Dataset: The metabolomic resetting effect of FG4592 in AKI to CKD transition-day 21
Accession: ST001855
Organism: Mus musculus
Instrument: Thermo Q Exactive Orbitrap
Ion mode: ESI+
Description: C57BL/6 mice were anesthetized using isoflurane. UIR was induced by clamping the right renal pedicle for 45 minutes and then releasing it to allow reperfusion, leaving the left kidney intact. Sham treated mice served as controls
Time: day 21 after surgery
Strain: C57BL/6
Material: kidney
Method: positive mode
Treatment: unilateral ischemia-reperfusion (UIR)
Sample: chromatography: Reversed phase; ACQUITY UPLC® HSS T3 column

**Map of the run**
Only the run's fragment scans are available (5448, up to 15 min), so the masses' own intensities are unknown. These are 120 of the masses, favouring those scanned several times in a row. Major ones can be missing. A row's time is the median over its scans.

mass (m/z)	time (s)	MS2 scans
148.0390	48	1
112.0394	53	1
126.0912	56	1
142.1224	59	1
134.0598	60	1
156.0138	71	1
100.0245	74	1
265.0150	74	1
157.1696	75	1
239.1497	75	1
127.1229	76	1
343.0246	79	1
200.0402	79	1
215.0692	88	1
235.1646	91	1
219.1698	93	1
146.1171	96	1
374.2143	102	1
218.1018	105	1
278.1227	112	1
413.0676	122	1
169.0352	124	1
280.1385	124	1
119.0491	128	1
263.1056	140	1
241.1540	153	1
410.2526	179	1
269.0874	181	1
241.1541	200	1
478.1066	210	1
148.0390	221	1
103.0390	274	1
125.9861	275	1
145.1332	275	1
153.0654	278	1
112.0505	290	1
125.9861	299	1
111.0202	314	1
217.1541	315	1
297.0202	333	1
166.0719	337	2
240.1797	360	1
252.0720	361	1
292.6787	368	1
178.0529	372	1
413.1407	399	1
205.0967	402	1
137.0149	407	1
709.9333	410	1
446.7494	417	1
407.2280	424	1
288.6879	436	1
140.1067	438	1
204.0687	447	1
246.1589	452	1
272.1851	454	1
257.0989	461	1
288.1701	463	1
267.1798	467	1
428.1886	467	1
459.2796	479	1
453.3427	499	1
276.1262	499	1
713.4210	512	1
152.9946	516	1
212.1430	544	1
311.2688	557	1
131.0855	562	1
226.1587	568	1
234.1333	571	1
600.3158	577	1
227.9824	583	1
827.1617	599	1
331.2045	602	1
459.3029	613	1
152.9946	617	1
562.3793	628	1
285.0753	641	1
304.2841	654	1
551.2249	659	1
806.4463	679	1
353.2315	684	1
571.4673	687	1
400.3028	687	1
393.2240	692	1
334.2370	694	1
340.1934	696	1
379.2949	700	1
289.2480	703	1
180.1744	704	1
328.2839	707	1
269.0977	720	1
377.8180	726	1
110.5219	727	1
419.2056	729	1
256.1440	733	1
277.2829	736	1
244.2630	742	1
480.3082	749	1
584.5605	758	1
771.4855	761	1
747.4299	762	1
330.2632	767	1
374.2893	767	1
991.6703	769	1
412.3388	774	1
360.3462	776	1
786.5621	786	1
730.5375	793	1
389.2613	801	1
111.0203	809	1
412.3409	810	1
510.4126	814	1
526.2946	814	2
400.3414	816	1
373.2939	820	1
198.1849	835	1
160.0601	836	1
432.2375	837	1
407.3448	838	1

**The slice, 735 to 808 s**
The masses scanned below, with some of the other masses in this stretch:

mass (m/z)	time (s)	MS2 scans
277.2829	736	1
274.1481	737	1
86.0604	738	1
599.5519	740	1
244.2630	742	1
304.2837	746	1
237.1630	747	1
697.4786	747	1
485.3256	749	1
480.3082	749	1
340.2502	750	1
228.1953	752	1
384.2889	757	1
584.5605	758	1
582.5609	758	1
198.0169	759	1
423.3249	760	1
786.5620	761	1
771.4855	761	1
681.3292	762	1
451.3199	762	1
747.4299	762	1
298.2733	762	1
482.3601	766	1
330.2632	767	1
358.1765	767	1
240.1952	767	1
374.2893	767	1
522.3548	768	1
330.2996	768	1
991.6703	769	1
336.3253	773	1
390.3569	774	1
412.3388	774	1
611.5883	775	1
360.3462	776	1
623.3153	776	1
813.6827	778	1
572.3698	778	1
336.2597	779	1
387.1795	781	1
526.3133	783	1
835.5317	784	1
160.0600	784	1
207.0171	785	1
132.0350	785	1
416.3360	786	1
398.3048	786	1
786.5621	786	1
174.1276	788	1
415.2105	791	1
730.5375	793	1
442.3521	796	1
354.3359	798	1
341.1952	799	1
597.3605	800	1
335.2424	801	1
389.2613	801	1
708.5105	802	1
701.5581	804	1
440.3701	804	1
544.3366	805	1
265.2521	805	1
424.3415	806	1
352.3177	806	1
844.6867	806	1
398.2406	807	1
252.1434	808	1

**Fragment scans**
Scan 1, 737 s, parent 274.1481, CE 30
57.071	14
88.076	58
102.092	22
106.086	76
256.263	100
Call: Fragments with one fitting formula: 106.086 C4H12NO2+, 102.092 C5H12NO+, 88.076 C4H10NO+. Formula: undetermined. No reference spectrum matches. The spectrum may be mixed.

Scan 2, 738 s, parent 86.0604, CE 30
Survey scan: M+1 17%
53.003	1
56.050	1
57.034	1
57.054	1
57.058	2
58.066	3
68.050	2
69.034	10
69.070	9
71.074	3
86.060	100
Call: Neutral losses: NH3 to 69.034, H2O to 68.050, CO to 58.066, CH2O to 56.050. Fragments with one fitting formula: 69.034 C4H5O+, 68.050 C4H6N+, 58.066 C3H8N+, 57.034 C3H5O+. Formula: undetermined. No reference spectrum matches.

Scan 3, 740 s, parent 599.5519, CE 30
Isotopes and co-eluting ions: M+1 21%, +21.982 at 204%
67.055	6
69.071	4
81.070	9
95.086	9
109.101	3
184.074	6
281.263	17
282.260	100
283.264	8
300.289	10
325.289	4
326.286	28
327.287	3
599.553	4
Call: Fragments with one fitting formula: 95.086 C7H11+, 81.070 C6H9+, 67.055 C5H7+. Formula: undetermined. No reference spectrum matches.

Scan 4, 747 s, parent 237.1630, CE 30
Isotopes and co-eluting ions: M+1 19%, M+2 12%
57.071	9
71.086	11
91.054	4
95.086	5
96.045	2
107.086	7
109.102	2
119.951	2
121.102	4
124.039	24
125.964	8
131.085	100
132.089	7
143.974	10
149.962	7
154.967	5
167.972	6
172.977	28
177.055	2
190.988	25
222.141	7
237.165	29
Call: Tentative composition C18H21+. This spectrum alone may not be enough to confirm it.
Peak assignments: 237.165: C18H21+ precursor | 131.085: C10H11+ | 121.102: C9H13+ | 107.086: C8H11+ | 95.086: C7H11+ | 91.054: C7H7+ | 71.086: C5H11+ | 57.071: C4H9+
Ranked candidates: 1,1-bis(3,5-dimethylphenyl)ethanol, Cc1cc(C)cc(C(C)(O)c2cc(C)cc(C)c2)c1 as [M+H-H2O]+ (6%) | 4-[1-(3,4-dimethylphenyl)ethenyl]-1,2-dimethylbenzene, C=C(c1ccc(C)c(C)c1)c1ccc(C)c(C)c1 as [M+H]+ (4%) | 1-[1-(3,5-dimethylphenyl)ethenyl]-3,5-dimethylbenzene, C=C(c1cc(C)cc(C)c1)c1cc(C)cc(C)c1 as [M+H]+ (3%) | other (87%)

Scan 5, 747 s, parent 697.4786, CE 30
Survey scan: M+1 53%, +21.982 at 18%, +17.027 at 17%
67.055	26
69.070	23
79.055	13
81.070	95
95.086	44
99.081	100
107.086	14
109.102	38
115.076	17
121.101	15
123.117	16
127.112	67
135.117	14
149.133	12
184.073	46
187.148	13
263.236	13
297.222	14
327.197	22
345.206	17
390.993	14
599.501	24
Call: Formula candidates: C39H70O8P+ 0.81; C41H65N2O7+ 0.08. The first would be C39H69O8P as [M+H]+. If C39H70O8P+: fragments: 345.206 C21H29O4+, 327.197 C21H27O3+, 297.222 C21H29O+, 187.148 C14H19+, 149.133 C11H17+, 135.117 C10H15+, 127.112 C8H15O+, 123.117 C9H15+, 121.101 C9H13+, 115.076 C6H11O2+, 109.102 C8H13+, 107.086 C8H11+, 99.081 C6H11O+, 95.086 C7H11+, 81.070 C6H9+, 79.055 C6H7+, 69.070 C5H9+, 67.055 C5H7+. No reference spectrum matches.

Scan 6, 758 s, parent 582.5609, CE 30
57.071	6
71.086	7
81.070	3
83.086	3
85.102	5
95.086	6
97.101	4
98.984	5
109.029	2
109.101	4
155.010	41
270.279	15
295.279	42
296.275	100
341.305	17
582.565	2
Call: Fragments with one fitting formula: 95.086 C7H11+, 85.102 C6H13+, 71.086 C5H11+, 57.071 C4H9+. Formula: undetermined. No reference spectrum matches. The spectrum may be mixed.

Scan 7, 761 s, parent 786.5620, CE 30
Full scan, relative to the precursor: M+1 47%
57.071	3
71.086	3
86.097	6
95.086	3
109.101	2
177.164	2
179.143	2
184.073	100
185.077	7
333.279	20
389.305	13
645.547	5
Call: Tentative composition C43H81NO9P+.
Peak assignments: 645.547: C41H73O5+ | 389.305: C25H41O3+ | 333.279: C22H37O2+ | 184.073: C5H15NO4P+ | 86.097: C5H12N+

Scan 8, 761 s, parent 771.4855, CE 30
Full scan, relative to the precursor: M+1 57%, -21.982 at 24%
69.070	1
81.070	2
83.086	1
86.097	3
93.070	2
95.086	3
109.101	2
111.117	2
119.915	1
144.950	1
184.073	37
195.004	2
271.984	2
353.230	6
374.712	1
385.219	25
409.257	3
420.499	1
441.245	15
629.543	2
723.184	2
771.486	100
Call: Fragments with one fitting formula: 109.101 C8H13+, 95.086 C7H11+, 93.070 C7H9+, 86.097 C5H12N+, 81.070 C6H9+. Formula: undetermined. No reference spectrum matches.

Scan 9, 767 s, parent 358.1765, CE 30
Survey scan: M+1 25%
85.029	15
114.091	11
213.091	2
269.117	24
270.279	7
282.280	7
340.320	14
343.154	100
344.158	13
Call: Fragments with one fitting formula: 114.091 C6H12NO+, 85.029 C4H5O2+. Formula candidates: C17H29NO5P+ 0.38; C19H24N3O4+ 0.16. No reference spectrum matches.

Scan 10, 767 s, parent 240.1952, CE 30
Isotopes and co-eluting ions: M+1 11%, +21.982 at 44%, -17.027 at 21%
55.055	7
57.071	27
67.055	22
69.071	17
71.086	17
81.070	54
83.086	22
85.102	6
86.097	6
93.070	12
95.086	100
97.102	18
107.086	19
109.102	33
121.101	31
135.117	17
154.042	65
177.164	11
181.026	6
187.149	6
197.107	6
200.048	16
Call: C14H26NO2+; most likely C14H22O2 as [M+NH4]+. No structure assigned.
Peak assignments: 187.149: C14H19+ (2 H2O + NH3 lost) | 177.164: C13H21+ (CH5NO2 lost) | 135.117: C10H15+ | 121.101: C9H13+ | 109.102: C8H13+ | 107.086: C8H11+ | 97.102: C7H13+ | 95.086: C7H11+ | 93.070: C7H9+ | 85.102: C6H13+ | 83.086: C6H11+ | 81.070: C6H9+ | 71.086: C5H11+ | 69.071: C5H9+ | 67.055: C5H7+ | 57.071: C4H9+ | 55.055: C4H7+

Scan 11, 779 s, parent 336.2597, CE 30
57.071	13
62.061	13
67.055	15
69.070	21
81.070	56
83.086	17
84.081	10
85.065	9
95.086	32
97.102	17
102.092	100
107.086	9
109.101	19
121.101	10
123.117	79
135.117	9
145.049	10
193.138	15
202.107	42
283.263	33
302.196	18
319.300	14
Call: Fragments with one fitting formula: 135.117 C10H15+, 123.117 C9H15+, 121.101 C9H13+, 109.101 C8H13+, 107.086 C8H11+, 102.092 C5H12NO+, 97.102 C7H13+, 95.086 C7H11+, 85.065 C5H9O+, 84.081 C5H10N+, 83.086 C6H11+, 81.070 C6H9+, 69.070 C5H9+, 67.055 C5H7+, 62.061 C2H8NO+. Formula: undetermined. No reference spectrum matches. The spectrum may be mixed.

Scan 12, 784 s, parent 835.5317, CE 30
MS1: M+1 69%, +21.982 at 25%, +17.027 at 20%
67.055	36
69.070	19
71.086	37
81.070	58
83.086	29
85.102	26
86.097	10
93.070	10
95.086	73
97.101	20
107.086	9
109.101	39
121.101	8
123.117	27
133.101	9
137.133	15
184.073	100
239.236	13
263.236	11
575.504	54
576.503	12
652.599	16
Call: Fragments with one fitting formula: 137.133 C10H17+, 133.101 C10H13+, 123.117 C9H15+, 121.101 C9H13+, 109.101 C8H13+, 107.086 C8H11+, 97.101 C7H13+, 95.086 C7H11+, 93.070 C7H9+, 86.097 C5H12N+, 85.102 C6H13+, 83.086 C6H11+, 81.070 C6H9+, 71.086 C5H11+, 69.070 C5H9+, 67.055 C5H7+. Formula: undetermined. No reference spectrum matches.

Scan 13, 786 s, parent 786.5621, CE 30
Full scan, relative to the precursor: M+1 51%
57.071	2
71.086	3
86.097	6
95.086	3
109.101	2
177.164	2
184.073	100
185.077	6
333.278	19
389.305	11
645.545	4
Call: Likely the lipid PE 38:3;O (C43H80NO9P, [M+H]+).
Peak assignments: 389.305: C25H41O3+ | 333.278: C22H37O2+ | 184.073: C5H15NO4P+ | 86.097: C5H12N+

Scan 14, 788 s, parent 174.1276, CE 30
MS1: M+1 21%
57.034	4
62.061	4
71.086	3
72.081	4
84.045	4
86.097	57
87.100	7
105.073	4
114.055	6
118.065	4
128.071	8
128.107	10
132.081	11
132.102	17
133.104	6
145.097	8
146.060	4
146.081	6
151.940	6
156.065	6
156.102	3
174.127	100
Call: Tentative composition C12H16N+.
Peak assignments: 174.127: C12H16N+ precursor | 132.081: C9H10N+ (C3H6 lost) | 118.065: C8H8N+ (C4H8 lost) | 86.097: C5H12N+ (C7H4 lost) | 72.081: C4H10N+ | 71.086: C5H11+
Ranked candidates for C12H15N [M+H]+: 3-(2-methylpropyl)-1H-indole, CC(C)Cc1c[nH]c2ccccc12 (13%) | 3-butyl-1H-indole, CCCCc1c[nH]c2ccccc12 (6%) | other (81%)

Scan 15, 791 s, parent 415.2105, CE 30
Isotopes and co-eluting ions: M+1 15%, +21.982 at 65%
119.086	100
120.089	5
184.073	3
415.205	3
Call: Tentative composition C24H31O6+.
Peak assignments: 119.086: C9H11+
Ranked candidates for C24H30O6 [M+H]+: Austinoneol, C=C1C2(C)CC3=C(C)C4(C=CC(=O)OC4(C)C)CCC3(C)C1(C(=O)OC)C(=O)C2O (28%) | other (72%)

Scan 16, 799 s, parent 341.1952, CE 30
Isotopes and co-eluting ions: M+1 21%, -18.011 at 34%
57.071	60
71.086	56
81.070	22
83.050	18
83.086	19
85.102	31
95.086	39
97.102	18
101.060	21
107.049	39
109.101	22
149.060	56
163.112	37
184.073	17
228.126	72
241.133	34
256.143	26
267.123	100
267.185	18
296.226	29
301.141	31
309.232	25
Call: C18H29O6+; most likely C18H28O6 as [M+H]+. No structure assigned.
Peak assignments: 267.123: C14H19O5+ (C4H10O lost) | 163.112: C11H15O+ | 149.060: C9H9O2+ | 109.101: C8H13+ | 107.049: C7H7O+ | 101.060: C5H9O2+ | 97.102: C7H13+ | 95.086: C7H11+ | 85.102: C6H13+ | 83.086: C6H11+ | 83.050: C5H7O+ | 81.070: C6H9+ | 71.086: C5H11+ | 57.071: C4H9+
Ranked candidates for C18H28O6 [M+H]+: CC(C)(C)c1cc(CCC(=O)OCC(CO)(CO)CO)ccc1O (in silico) (21%) | other (79%)

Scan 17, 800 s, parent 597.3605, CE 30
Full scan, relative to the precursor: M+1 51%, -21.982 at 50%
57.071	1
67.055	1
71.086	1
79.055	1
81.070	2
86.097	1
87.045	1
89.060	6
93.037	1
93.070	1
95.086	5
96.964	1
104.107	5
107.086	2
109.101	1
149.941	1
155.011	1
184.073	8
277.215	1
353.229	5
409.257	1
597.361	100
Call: Fragments with one fitting formula: 109.101 C8H13+, 107.086 C8H11+, 104.107 C5H14NO+, 95.086 C7H11+, 93.070 C7H9+, 89.060 C4H9O2+, 87.045 C4H7O2+, 86.097 C5H12N+, 81.070 C6H9+, 79.055 C6H7+, 67.055 C5H7+, 57.071 C4H9+. Commonly read as 104.107 (choline), 89.060 (polyethylene glycol unit), though other structures fit. Formula candidates: C31H50N4NaO6+ 0.10. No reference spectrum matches.

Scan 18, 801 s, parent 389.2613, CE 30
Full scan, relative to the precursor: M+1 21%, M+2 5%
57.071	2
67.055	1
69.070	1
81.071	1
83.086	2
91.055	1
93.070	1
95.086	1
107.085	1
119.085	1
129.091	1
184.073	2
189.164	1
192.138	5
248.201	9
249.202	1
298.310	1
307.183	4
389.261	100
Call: Fragments with one fitting formula: 129.091 C7H13O2+, 119.085 C9H11+, 107.085 C8H11+, 95.086 C7H11+, 93.070 C7H9+, 91.055 C7H7+, 83.086 C6H11+, 81.071 C6H9+, 69.070 C5H9+, 67.055 C5H7+, 57.071 C4H9+. Formula: undetermined. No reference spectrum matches.

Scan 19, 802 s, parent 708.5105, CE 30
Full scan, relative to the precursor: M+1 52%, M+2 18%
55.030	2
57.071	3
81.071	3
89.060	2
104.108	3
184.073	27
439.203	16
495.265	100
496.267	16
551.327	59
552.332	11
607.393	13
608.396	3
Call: Formula candidates: C44H71NO4P+ 0.23. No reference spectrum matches.

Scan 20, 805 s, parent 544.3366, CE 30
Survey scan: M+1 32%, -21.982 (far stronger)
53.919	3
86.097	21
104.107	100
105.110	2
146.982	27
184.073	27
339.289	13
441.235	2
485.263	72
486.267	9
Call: LPC 18:1, C26H52NO7P, [M+Na]+ (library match).
Peak assignments: 485.263: C23H43NaO7P+ (C3H9N lost) | 146.982: C2H5NaO4P+ | 104.107: C5H14NO+ | 86.097: C5H12N+

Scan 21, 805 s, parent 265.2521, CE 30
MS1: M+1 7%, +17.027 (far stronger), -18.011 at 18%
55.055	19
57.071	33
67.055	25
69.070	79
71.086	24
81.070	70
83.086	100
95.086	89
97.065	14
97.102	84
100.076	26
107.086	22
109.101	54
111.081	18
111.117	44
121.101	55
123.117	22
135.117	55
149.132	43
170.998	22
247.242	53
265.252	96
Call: Composition C18H33O+; not identified further.
Peak assignments: 265.252: C18H33O+ precursor | 247.242: C18H31+ (H2O lost) | 149.132: C11H17+ | 135.117: C10H15+ | 123.117: C9H15+ | 121.101: C9H13+ | 111.117: C8H15+ | 111.081: C7H11O+ | 109.101: C8H13+ | 107.086: C8H11+ | 97.102: C7H13+ | 97.065: C6H9O+ | 95.086: C7H11+ | 83.086: C6H11+ | 81.070: C6H9+ | 71.086: C5H11+ | 69.070: C5H9+ | 67.055: C5H7+ | 57.071: C4H9+ | 55.055: C4H7+

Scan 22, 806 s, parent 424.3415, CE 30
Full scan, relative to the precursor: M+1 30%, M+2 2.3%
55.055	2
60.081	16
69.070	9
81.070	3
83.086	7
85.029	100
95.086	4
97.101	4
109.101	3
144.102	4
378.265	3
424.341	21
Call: Composition C25H46NO4+; not identified further.
Peak assignments: 424.341: C25H46NO4+ precursor | 144.102: C7H14NO2+ | 97.101: C7H13+ | 85.029: C4H5O2+ | 83.086: C6H11+ | 69.070: C5H9+ | 60.081: C3H10N+

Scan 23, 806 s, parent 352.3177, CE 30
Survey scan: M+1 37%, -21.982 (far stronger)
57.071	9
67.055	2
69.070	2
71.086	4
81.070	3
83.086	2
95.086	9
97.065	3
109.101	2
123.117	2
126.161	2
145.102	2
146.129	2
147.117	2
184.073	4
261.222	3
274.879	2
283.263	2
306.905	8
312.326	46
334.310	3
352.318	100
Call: Composition C20H43NNaO2+; not identified further. This ion alone may not settle the call.
Peak assignments: 352.318: C20H43NNaO2+ precursor | 312.326: C20H42NO+ (HNaO lost) | 283.263: C18H35O2+ | 123.117: C9H15+ | 109.101: C8H13+ | 97.065: C6H9O+ | 95.086: C7H11+ | 83.086: C6H11+ | 81.070: C6H9+ | 71.086: C5H11+ | 69.070: C5H9+ | 57.071: C4H9+

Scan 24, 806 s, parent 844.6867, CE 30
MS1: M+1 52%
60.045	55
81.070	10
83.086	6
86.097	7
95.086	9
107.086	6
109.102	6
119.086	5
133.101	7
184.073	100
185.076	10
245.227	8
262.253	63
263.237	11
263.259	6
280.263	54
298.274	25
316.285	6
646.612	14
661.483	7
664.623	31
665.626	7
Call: Fragments with one fitting formula: 133.101 C10H13+, 119.086 C9H11+, 109.102 C8H13+, 107.086 C8H11+, 95.086 C7H11+, 86.097 C5H12N+, 83.086 C6H11+, 81.070 C6H9+. Formula: undetermined. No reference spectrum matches.

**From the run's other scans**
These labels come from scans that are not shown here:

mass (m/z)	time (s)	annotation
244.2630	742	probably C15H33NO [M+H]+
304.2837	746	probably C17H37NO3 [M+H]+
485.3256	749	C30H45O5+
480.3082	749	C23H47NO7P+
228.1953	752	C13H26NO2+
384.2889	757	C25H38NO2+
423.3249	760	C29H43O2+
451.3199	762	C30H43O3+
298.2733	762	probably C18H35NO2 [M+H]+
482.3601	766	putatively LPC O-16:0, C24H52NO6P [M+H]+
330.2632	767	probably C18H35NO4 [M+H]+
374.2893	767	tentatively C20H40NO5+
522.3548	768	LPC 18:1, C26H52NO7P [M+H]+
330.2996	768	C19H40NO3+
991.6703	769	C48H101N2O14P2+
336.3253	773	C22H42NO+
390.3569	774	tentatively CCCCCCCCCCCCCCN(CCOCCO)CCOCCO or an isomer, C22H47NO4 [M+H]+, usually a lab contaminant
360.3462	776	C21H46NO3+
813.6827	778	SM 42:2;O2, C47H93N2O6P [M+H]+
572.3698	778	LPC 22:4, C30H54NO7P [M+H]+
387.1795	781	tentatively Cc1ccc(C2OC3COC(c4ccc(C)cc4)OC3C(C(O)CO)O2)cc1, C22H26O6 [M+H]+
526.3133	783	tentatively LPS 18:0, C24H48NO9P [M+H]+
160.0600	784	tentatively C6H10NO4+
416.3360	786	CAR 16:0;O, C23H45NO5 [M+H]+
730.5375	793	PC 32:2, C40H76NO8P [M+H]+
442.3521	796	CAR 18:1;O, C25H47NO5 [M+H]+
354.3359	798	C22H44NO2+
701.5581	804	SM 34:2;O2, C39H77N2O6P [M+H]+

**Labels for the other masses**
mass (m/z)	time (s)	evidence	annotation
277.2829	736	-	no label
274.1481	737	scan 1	no label
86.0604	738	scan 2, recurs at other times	no label (perhaps background, or a peak's tail)
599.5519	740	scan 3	no label
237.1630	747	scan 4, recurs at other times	tentatively C18H21+ (perhaps background, or a peak's tail)
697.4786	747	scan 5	no label
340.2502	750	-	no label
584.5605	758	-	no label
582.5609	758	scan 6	no label
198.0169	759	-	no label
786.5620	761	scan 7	tentatively C43H81NO9P+
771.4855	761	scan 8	no label
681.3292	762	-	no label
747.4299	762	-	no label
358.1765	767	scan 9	no label
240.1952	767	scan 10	probably C14H22O2 [M+NH4]+
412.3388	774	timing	probably [M+Na]+ of the molecule that gives 390.3569 (tentatively CCCCCCCCCCCCCCN(CCOCCO)CCOCCO or an isomer), usually a lab contaminant
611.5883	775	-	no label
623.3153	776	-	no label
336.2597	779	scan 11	no label
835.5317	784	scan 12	no label
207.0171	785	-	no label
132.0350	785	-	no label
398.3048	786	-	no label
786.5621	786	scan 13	likely PE 38:3;O, C43H80NO9P [M+H]+
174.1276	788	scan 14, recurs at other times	tentatively C12H16N+ (perhaps background, or a peak's tail)
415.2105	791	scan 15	tentatively C24H31O6+
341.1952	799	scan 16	probably C18H28O6 [M+H]+
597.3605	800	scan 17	no label
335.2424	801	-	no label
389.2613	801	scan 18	no label
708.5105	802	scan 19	no label
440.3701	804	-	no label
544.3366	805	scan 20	putatively LPC 18:1, C26H52NO7P [M+Na]+
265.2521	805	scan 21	C18H33O+
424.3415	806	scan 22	C25H46NO4+
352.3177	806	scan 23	probably C20H43NNaO2+
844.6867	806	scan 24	no label
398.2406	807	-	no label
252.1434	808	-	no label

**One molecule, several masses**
- At 774 s, 2 masses probably come from one molecule, tentatively CCCCCCCCCCCCCCN(CCOCCO)CCOCCO or an isomer (C22H47NO4), usually a lab contaminant: 390.3569 [M+H]+ and 412.3388 [M+Na]+.